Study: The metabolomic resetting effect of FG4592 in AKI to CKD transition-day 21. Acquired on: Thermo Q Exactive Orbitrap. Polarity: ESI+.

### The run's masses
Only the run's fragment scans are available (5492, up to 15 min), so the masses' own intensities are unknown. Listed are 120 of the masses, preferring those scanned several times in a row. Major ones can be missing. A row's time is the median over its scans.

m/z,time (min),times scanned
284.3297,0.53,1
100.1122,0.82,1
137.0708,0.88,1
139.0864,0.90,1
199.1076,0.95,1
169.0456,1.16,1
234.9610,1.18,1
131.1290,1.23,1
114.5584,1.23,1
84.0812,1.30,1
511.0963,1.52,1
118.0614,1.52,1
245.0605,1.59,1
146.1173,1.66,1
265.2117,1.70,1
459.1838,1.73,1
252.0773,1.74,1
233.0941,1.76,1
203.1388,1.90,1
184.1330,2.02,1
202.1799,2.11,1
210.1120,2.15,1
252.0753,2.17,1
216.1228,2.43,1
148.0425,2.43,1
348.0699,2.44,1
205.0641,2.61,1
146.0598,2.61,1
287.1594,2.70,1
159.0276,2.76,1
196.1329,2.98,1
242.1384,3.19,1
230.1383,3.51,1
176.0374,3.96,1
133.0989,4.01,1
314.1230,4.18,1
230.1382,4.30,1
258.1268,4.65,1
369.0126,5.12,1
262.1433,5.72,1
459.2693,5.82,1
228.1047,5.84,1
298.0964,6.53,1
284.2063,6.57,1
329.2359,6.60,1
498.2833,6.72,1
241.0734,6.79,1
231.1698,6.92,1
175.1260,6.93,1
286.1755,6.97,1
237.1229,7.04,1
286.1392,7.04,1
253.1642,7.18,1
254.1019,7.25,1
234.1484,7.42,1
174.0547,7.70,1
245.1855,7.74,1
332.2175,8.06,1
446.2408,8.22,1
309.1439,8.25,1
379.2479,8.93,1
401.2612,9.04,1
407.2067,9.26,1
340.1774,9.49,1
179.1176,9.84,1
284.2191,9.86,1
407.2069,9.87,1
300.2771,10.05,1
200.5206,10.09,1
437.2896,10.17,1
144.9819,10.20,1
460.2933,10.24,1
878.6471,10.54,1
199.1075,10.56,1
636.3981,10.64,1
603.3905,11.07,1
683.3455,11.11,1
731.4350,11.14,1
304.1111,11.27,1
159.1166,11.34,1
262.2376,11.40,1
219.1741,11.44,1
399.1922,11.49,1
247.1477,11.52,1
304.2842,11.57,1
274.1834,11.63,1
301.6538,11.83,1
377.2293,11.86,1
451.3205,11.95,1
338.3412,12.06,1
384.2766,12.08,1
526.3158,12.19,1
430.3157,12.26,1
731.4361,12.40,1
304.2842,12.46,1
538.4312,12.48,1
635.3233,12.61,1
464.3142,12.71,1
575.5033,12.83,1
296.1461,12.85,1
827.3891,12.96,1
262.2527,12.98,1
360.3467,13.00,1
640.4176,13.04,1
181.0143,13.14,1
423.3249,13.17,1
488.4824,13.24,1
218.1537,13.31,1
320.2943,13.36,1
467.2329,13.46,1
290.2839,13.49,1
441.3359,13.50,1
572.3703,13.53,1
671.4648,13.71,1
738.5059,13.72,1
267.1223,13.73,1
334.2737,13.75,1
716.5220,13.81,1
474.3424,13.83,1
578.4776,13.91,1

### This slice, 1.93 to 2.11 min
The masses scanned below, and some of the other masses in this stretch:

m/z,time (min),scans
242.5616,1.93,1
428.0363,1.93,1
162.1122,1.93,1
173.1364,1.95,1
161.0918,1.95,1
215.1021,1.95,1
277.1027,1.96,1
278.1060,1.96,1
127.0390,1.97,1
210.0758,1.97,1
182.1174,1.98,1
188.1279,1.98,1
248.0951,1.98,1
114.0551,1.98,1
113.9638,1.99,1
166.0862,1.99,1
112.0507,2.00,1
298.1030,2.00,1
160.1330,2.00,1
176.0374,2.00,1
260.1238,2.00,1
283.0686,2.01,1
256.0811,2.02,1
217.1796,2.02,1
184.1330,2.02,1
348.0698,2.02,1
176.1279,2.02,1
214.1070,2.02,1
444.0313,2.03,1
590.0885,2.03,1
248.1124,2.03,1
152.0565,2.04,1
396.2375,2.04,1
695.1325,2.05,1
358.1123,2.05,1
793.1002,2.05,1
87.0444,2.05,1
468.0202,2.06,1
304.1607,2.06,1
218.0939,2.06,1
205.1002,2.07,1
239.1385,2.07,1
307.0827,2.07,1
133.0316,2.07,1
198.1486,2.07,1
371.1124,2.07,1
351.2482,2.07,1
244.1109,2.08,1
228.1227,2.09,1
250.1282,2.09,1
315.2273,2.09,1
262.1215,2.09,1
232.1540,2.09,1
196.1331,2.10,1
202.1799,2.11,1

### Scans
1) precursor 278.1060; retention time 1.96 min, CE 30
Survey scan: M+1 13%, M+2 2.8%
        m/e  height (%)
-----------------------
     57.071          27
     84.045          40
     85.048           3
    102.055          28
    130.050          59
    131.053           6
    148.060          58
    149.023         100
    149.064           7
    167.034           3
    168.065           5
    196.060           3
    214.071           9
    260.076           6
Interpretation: Likely .gamma.-Glutamyl-L-glutamic Acid, NC(CCC(=O)NC(CCC(=O)O)C(=O)O)C(=O)O (C10H16N2O7, [M+H]+). What was isolated is the M+1 isotope of that ion.

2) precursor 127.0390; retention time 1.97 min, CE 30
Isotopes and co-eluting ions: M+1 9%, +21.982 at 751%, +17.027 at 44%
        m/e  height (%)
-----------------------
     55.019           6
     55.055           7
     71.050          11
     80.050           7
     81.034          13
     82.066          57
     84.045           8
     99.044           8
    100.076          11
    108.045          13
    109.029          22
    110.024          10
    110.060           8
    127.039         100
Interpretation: Ion formula probably C6H7O3+.

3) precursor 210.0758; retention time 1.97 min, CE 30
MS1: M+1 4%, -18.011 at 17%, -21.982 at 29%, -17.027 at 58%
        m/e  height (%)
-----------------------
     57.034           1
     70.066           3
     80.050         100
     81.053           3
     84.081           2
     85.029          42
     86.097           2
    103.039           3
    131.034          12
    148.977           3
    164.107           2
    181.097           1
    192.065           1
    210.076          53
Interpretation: Composition C10H12NO4+; not identified further.
Peak formulas, by exact mass:
- 80.050 C5H6N+
- 85.029 C4H5O2+
- 131.034 C5H7O4+
- 210.076 C10H12NO4+ precursor

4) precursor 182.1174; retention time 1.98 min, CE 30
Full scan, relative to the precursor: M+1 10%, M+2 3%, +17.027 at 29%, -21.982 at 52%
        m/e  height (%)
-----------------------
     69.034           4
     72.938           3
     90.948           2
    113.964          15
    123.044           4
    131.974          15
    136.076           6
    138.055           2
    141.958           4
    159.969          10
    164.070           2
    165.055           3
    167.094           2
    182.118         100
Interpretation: Ion formula probably C10H16NO2+.

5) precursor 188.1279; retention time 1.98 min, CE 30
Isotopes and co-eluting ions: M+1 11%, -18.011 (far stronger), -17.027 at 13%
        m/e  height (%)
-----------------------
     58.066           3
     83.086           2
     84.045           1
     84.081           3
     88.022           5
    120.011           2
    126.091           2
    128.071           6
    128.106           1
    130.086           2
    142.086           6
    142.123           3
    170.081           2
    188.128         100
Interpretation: C9H18NO3+; most likely C9H17NO3 as [M+H]+. No structure assigned.
Peak formulas, by exact mass:
- 58.066 C3H8N+
- 83.086 C6H11+
- 84.045 C4H6NO+
- 84.081 C5H10N+
- 126.091 C7H12NO+
- 128.071 C6H10NO2+
- 128.106 C7H14NO+
- 130.086 C6H12NO2+
- 142.086 C7H12NO2+
- 142.123 C8H16NO+
- 188.128 C9H18NO3+ precursor

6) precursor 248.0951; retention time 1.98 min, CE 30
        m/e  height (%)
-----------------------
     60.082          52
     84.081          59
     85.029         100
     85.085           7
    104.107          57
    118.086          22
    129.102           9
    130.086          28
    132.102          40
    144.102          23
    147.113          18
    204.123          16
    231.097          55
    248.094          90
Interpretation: Formula candidates: C10H18NO4S+ 0.77. Top candidate: [M+H]+ of C10H17NO4S. If C10H18NO4S+: fragments: 204.123 C9H18NO4+, 144.102 C7H14NO2+, 132.102 C6H14NO2+, 130.086 C6H12NO2+, 118.086 C5H12NO2+, 104.107 C5H14NO+, 85.029 C4H5O2+, 84.081 C5H10N+, 60.082 C3H10N+. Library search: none.

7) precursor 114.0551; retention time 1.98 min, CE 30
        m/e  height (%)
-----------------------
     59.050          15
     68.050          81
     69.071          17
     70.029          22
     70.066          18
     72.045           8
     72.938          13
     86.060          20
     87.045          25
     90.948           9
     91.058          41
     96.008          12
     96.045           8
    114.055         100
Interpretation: C5H8NO2+; most likely C5H7NO2 as [M+H]+. No structure assigned. The spectrum may be mixed.
Peak formulas, by exact mass:
- 59.050 C3H7O+
- 68.050 C4H6N+
- 70.029 C3H4NO+
- 70.066 C4H8N+
- 72.045 C3H6NO+
- 86.060 C4H8NO+
- 87.045 C4H7O2+
- 96.045 C5H6NO+
- 114.055 C5H8NO2+ precursor

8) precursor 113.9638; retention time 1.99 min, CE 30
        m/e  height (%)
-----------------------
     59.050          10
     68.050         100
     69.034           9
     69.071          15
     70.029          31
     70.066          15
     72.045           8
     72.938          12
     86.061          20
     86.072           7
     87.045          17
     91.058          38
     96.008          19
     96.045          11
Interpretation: No formula scored well. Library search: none. The spectrum may be mixed.

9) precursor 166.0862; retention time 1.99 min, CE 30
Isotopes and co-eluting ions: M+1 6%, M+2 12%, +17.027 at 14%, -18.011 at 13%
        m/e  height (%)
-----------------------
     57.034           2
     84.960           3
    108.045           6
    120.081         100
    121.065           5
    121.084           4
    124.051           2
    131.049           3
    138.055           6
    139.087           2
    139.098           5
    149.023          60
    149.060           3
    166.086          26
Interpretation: Likely Phenylalanine, NC(Cc1ccccc1)C(=O)O (C9H11NO2, [M+H]+).
Peak formulas, by exact mass:
- 108.045 C6H6NO+
- 120.081 C8H10N+ phenylalanine immonium
- 121.065 C8H9O+
- 138.055 C7H8NO2+
- 166.086 C9H12NO2+ precursor
Possible structures for C9H11NO2 [M+H]+ (probability):
- Phenylalanine, NC(Cc1ccccc1)C(=O)O 0.83
- something else 0.17

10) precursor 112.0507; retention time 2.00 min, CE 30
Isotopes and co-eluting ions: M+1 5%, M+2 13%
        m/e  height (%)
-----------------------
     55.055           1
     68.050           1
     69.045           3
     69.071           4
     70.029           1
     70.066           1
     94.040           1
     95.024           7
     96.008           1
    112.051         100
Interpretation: Tentatively Cytosine, N=c1ccnc(O)[nH]1 or a related isomer (C4H5N3O, [M+H]+). Likely class: Diazines.
Peak formulas, by exact mass:
- 69.045 C3H5N2+
- 70.029 C3H4NO+
- 94.040 C4H4N3+
- 95.024 C4H3N2O+
- 112.051 C4H6N3O+ precursor
Possible structures for C4H5N3O [M+H]+ (probability):
- Cytosine, N=c1ccnc(O)[nH]1 0.47
- Isocytosine, Nc1nc(=O)cc[nH]1 0.09
- 1,3-dihydro-1,3,5-triazepin-2-one, O=C1NC=CN=CN1 0.07
- something else 0.37

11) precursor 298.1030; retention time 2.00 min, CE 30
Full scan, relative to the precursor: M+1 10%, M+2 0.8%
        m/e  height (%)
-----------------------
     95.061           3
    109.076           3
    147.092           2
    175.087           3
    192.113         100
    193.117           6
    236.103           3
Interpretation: Formula C12H15N3O6 ([M+H]+), rings plus double bonds: 7. No structure assigned.
Peak formulas, by exact mass:
- 192.113 C10H14N3O+

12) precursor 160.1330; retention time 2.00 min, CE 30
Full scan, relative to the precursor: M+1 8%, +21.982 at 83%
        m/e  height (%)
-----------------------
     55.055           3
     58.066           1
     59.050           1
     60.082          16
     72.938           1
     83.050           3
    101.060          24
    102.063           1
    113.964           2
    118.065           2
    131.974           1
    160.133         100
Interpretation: Composition C8H18NO2+; not identified further.
Peak formulas, by exact mass:
- 55.055 C4H7+
- 60.082 C3H10N+
- 83.050 C5H7O+
- 101.060 C5H9O2+
- 160.133 C8H18NO2+ precursor

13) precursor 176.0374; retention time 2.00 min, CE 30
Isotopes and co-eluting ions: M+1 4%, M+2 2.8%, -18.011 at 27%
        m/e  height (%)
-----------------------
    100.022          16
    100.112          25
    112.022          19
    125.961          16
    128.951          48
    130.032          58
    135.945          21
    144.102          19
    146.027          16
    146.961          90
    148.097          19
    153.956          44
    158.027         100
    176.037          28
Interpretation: Ion formula probably C6H10NO3S+.

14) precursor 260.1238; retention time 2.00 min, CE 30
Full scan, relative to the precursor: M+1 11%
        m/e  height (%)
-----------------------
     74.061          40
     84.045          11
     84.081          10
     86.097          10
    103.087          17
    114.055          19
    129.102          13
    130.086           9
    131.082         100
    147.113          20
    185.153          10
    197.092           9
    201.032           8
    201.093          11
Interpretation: C10H18N3O5+; most likely C10H17N3O5 as [M+H]+. No structure assigned. Likely class: Carboxylic acids and derivatives.
Peak formulas, by exact mass:
- 74.061 C3H8NO+
- 84.045 C4H6NO+
- 84.081 C5H10N+
- 86.097 C5H12N+
- 103.087 C4H11N2O+
- 114.055 C5H8NO2+
- 129.102 C6H13N2O+
- 130.086 C6H12NO2+
- 131.082 C5H11N2O2+
- 147.113 C6H15N2O2+
- 197.092 C9H13N2O3+
Possible structures for C10H17N3O5 [M+H]+ (probability):
- Hydroxyprolyl-Gamma-glutamate, NC(CCC(=O)NC(=O)C1CC(O)CN1)C(=O)O 0.44
- Linatine, NC(CCC(=O)NN1CCCC1C(=O)O)C(=O)O 0.18
- something else 0.38

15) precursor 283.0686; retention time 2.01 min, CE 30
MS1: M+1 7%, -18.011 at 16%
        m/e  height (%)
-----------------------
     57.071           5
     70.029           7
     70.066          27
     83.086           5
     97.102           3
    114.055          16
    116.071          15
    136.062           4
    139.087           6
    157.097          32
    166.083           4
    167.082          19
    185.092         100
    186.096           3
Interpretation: Likely NC(COP(=O)(O)O)C(=O)N1CCCC1C(=O)O or a close isomer (C8H15N2O7P, [M+H]+).
Peak formulas, by exact mass:
- 57.071 C4H9+
- 70.029 C3H4NO+
- 70.066 C4H8N+
- 83.086 C6H11+
- 114.055 C5H8NO2+
- 116.071 C5H10NO2+
- 136.062 C4H10NO4+
- 139.087 C7H11N2O+
- 157.097 C7H13N2O2+
- 185.092 C8H13N2O3+

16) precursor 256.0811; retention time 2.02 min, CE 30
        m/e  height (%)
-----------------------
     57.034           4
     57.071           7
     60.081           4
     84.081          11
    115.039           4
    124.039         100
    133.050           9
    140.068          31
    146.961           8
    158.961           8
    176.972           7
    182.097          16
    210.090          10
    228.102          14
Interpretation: C11H14NO6+; most likely C11H13NO6 as [M+H]+. No structure assigned.
Peak formulas, by exact mass:
- 57.034 C3H5O+
- 57.071 C4H9+
- 84.081 C5H10N+
- 115.039 C5H7O3+
- 124.039 C6H6NO2+
- 133.050 C5H9O4+
Possible structures for C11H13NO6 [M+H]+ (probability):
- ribosylnicotinic acid, O=C([O-])c1ccc[n+](C2OC(CO)C(O)C2O)c1 0.33
- O=C([O-])c1ccc[n+](C2OCC(O)C(O)C2O)c1 0.08
- something else 0.59

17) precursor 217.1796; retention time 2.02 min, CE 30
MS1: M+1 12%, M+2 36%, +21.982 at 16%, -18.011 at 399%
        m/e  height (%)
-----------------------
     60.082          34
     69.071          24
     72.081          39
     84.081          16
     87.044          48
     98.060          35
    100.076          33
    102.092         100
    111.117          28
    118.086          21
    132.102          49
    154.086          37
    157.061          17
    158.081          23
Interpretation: Low-mass fragments fit 111.117 C8H15+, 87.044 C4H7O2+. No formula scored well. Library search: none.

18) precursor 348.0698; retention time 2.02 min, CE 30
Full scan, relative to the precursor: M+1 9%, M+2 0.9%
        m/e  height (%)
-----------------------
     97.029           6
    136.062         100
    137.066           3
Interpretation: [M+H]+ of C10H14N5O7P: adenosine 5'-monophosphate, Nc1ncnc2c1ncn2C1OC(COP(=O)(O)O)C(O)C1O, or an isomer much like it.
Peak formulas, by exact mass:
- 97.029 C5H5O2+
Possible structures for C10H14N5O7P [M+H]+ (probability):
- adenosine 5'-monophosphate, Nc1ncnc2c1ncn2C1OC(COP(=O)(O)O)C(O)C1O 0.41
- 2'-Adenylic acid, Nc1ncnc2c1ncn2C1OC(CO)C(O)C1OP(=O)(O)O 0.05
- 3'-AMP, Nc1ncnc2c1ncn2C1OC(CO)C(OP(=O)(O)O)C1O 0.04
- 7-(5-O-phosphono-ribofuranosyl)-7H-purin-2-amine, N=c1nc2ncn(C3OC(COP(=O)(O)O)C(O)C3O)c2c[nH]1 0.03
- something else 0.47

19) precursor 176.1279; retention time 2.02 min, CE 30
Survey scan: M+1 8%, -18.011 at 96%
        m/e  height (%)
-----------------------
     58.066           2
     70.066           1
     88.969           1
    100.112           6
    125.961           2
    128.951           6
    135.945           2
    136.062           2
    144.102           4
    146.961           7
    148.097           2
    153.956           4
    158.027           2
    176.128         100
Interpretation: Ion formula probably C8H18NO3+.

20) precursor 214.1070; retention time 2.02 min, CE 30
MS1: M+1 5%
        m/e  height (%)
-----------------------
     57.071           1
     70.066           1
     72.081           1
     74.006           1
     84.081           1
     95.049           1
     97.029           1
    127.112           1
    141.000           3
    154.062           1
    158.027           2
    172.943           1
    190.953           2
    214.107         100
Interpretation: Composition C10H16NO4+; not identified further. This ion alone may not settle the call.

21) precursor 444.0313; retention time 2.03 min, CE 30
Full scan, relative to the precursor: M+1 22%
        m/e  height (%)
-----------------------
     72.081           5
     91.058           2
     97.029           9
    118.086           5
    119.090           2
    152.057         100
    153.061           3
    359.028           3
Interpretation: Low-mass fragments fit 97.029 C5H5O2+, 72.081 C4H10N+. Formula candidates: C19H14N3O6S2+ 0.51. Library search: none.

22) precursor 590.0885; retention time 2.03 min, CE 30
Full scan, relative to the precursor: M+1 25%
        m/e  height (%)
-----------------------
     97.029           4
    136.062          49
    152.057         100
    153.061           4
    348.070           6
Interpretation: Tentatively GDP-L-fucose, CC1OC(OP(=O)(O)OP(=O)(O)OCC2OC(n3cnc4c(=O)[nH]c(N)nc43)C(O)C2O)C(O)C(O)C1O or a related isomer (C16H25N5O15P2, [M+H]+). Likely class: Purine nucleotides.
Peak formulas, by exact mass:
- 97.029 C5H5O2+

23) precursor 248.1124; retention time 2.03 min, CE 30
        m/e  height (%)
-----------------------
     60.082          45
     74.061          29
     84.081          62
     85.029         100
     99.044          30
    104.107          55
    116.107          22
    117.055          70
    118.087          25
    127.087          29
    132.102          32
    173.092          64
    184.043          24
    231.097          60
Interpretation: [M+H]+ of CAR 3:1;O2, C10H17NO6 (rule-based lipid annotation).
Peak formulas, by exact mass:
- 60.082 C3H10N+
- 74.061 C3H8NO+
- 84.081 C5H10N+
- 85.029 C4H5O2+
- 99.044 C5H7O2+
- 104.107 C5H14NO+
- 116.107 C6H14NO+
- 117.055 C5H9O3+
- 118.087 C5H12NO2+
- 132.102 C6H14NO2+

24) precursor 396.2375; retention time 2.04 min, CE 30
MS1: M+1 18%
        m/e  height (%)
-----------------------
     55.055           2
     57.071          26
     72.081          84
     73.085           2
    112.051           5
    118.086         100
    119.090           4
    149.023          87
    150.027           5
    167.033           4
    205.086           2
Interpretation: Formula candidates: C21H34NO6+ 0.82. If C21H34NO6+: assigned ions: 149.023 C8H5O3+, 118.086 C5H12NO2+, 72.081 C4H10N+, 57.071 C4H9+. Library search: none.

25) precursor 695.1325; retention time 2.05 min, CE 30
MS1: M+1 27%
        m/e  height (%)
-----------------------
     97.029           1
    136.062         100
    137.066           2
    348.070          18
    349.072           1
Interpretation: Elutes with scan 18, and the two masses fit one molecule, C10H14N5O7P, as [M+H]+ there and [2M+H]+ here. That would make the ion C20H29N10O14P2+.

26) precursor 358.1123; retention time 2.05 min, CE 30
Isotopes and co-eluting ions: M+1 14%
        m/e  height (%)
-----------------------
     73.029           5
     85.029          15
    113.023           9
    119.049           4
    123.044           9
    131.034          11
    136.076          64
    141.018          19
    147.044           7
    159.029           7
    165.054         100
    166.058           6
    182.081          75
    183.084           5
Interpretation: Composition C15H20NO9+; not identified further. Likely class: Carboxylic acids and derivatives.
Peak formulas, by exact mass:
- 73.029 C3H5O2+
- 85.029 C4H5O2+
- 113.023 C5H5O3+
- 123.044 C7H7O2+
- 131.034 C5H7O4+
- 136.076 C8H10NO+
- 141.018 C6H5O4+
- 147.044 C9H7O2+
- 159.029 C6H7O5+
- 165.054 C9H9O3+
- 182.081 C9H12NO3+

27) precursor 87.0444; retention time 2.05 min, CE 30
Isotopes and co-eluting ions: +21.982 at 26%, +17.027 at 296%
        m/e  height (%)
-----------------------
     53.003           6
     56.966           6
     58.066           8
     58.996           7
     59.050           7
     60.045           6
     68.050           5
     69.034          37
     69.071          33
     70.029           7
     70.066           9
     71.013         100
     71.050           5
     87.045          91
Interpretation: Ion formula probably C4H7O2+.
Peak formulas, by exact mass:
- 53.003 C3HO+
- 59.050 C3H7O+
- 69.034 C4H5O+
- 71.013 C3H3O2+
- 87.045 C4H7O2+ precursor
Possible structures for C4H6O2 [M+H]+ (probability):
- Crotonic acid, CC=CC(=O)O 0.19
- Vinyl acetate, C=COC(C)=O 0.06
- Cyclopropane carboxylic acid, O=C(O)C1CC1 0.04
- something else 0.71

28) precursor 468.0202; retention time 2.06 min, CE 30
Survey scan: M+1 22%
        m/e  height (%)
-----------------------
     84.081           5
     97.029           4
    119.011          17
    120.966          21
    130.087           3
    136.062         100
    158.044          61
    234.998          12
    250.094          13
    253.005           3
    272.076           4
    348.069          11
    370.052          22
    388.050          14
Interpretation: Low-mass fragments fit 136.062 C5H6N5+, 84.081 C5H10N+. Commonly read as 136.062 (protonated adenine), though other structures fit. No formula scored well. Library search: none.

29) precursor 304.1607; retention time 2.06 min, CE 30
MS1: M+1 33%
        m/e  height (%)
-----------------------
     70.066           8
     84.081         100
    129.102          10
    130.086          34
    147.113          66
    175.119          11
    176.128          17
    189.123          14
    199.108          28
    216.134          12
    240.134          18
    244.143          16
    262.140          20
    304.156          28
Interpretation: Precursor loses C5H7NO3 to 175.119. Low-mass fragments fit 147.113 C6H15N2O2+, 129.102 C6H13N2O+, 84.081 C5H10N+, 70.066 C4H8N+. Commonly read as 84.081 (lysine or pipecolate immonium), though other structures fit. No formula scored well. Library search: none.

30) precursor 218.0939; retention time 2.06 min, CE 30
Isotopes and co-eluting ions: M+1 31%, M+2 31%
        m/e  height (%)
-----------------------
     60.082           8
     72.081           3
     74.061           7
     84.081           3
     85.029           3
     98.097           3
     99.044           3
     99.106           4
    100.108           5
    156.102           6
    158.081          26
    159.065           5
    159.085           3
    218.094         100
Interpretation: Low-mass fragments fit 156.102 C8H14NO2+, 99.044 C5H7O2+, 98.097 C6H12N+, 85.029 C4H5O2+, 84.081 C5H10N+, 74.061 C3H8NO+, 72.081 C4H10N+. No formula scored well. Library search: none.

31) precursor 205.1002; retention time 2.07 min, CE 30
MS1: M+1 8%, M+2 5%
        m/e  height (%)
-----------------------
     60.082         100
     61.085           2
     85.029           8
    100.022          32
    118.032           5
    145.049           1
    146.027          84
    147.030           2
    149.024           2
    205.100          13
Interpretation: Ion formula probably C8H17N2O2S+.
Peak formulas, by exact mass:
- 60.082 C3H10N+
- 85.029 C4H5O2+
- 100.022 C4H6NS+
- 118.032 C4H8NOS+
- 146.027 C5H8NO2S+
- 205.100 C8H17N2O2S+ precursor
Possible structures for C8H17N2O2S [M]+ (probability):
- C[N+](C)(C)CC1NC(C(=O)O)CS1 (in silico) 0.17
- something else 0.83

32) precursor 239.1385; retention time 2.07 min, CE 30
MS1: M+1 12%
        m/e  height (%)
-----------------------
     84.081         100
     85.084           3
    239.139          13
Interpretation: Ion formula probably C12H19N2O3+.
Peak formulas, by exact mass:
- 84.081 C5H10N+
- 239.139 C12H19N2O3+ precursor

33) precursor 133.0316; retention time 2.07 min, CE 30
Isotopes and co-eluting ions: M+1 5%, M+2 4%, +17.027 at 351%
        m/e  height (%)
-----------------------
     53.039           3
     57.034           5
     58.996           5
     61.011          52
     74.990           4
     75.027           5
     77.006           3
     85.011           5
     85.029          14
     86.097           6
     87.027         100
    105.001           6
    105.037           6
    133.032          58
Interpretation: Composition C5H9O2S+; not identified further.
Peak formulas, by exact mass:
- 57.034 C3H5O+
- 58.996 C2H3S+
- 61.011 C2H5S+
- 75.027 C3H7S+
- 85.011 C4H5S+
- 85.029 C4H5O2+
- 87.027 C4H7S+
- 105.001 C3H5O2S+
- 105.037 C4H9OS+
- 133.032 C5H9O2S+ precursor

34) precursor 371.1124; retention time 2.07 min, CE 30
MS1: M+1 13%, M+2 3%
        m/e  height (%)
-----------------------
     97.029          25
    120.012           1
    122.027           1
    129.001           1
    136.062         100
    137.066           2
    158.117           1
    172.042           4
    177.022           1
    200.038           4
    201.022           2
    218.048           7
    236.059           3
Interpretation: Likely s-adenosyl-l-cysteine, Nc1ncnc2c1ncn2C1OC(CSCC(N)C(=O)O)C(O)C1O (C13H18N6O5S, [M+H]+). Likely class: 5'-deoxyribonucleosides.
Peak formulas, by exact mass:
- 97.029 C5H5O2+
- 200.038 C8H10NO3S+
- 218.048 C8H12NO4S+
Possible structures for C13H18N6O5S [M+H]+ (probability):
- s-adenosyl-l-cysteine, Nc1ncnc2c1ncn2C1OC(CSCC(N)C(=O)O)C(O)C1O 0.72
- something else 0.28

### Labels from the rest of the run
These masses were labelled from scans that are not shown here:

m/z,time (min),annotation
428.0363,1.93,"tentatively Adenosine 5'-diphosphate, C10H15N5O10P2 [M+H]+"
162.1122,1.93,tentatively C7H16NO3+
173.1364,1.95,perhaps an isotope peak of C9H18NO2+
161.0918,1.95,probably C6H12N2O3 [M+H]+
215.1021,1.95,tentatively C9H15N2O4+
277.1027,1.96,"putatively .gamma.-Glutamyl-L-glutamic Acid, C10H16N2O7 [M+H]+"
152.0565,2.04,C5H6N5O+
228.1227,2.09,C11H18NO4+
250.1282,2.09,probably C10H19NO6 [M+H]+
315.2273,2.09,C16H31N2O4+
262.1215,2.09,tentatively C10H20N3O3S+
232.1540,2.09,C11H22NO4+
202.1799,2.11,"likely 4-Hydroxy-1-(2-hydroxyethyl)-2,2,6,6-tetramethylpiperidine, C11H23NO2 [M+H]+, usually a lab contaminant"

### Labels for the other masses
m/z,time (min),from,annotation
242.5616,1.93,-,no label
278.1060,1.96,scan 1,perhaps an isotope peak of C10H17N2O7+
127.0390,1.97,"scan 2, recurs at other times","tentatively C6H7O3+ (perhaps background, or a peak's tail)"
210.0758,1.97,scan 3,C10H12NO4+
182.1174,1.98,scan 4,tentatively C10H16NO2+
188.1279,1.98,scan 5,probably C9H17NO3 [M+H]+
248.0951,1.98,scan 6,no label
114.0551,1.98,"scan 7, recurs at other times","probably C5H7NO2 [M+H]+ (the spectrum may be mixed) (perhaps background, or a peak's tail)"
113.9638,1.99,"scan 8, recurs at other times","no label (perhaps background, or a peak's tail)"
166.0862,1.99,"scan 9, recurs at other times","likely Phenylalanine, C9H11NO2 [M+H]+ (perhaps background, or a peak's tail)"
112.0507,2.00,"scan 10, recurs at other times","tentatively Cytosine or an isomer, C4H5N3O [M+H]+ (perhaps background, or a peak's tail)"
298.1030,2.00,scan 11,probably C12H15N3O6 [M+H]+
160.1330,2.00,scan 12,C8H18NO2+
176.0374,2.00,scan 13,tentatively C6H10NO3S+
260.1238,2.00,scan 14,probably C10H17N3O5 [M+H]+
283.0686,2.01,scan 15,"likely NC(COP(=O)(O)O)C(=O)N1CCCC1C(=O)O or an isomer, C8H15N2O7P [M+H]+"
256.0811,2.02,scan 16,probably C11H13NO6 [M+H]+
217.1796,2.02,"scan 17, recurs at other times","no label (perhaps background, or a peak's tail)"
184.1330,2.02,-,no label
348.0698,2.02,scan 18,"adenosine 5'-monophosphate or an isomer, C10H14N5O7P [M+H]+"
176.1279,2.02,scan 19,tentatively C8H18NO3+
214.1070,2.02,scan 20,probably C10H16NO4+
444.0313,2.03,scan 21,no label
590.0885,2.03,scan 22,"tentatively GDP-L-fucose or an isomer, C16H25N5O15P2 [M+H]+"
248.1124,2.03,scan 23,"CAR 3:1;O2, C10H17NO6 [M+H]+"
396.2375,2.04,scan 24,no label
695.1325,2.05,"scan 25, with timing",probably [2M+H]+ of the molecule that gives 348.0698 (adenosine 5'-monophosphate or an isomer)
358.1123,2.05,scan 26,C15H20NO9+
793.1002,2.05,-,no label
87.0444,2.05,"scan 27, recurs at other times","tentatively C4H7O2+ (perhaps background, or a peak's tail)"
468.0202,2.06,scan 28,no label
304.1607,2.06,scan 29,no label
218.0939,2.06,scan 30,no label
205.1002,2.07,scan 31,tentatively C8H17N2O2S+
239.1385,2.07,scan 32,tentatively C12H19N2O3+
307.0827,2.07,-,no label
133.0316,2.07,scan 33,C5H9O2S+
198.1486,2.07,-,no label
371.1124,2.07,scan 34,"likely s-adenosyl-l-cysteine, C13H18N6O5S [M+H]+"
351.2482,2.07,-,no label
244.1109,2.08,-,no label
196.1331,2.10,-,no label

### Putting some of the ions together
- At 2.02 min, 2 masses probably come from one molecule, adenosine 5'-monophosphate or an isomer (C10H14N5O7P): 348.0698 [M+H]+ and 695.1325 [2M+H]+.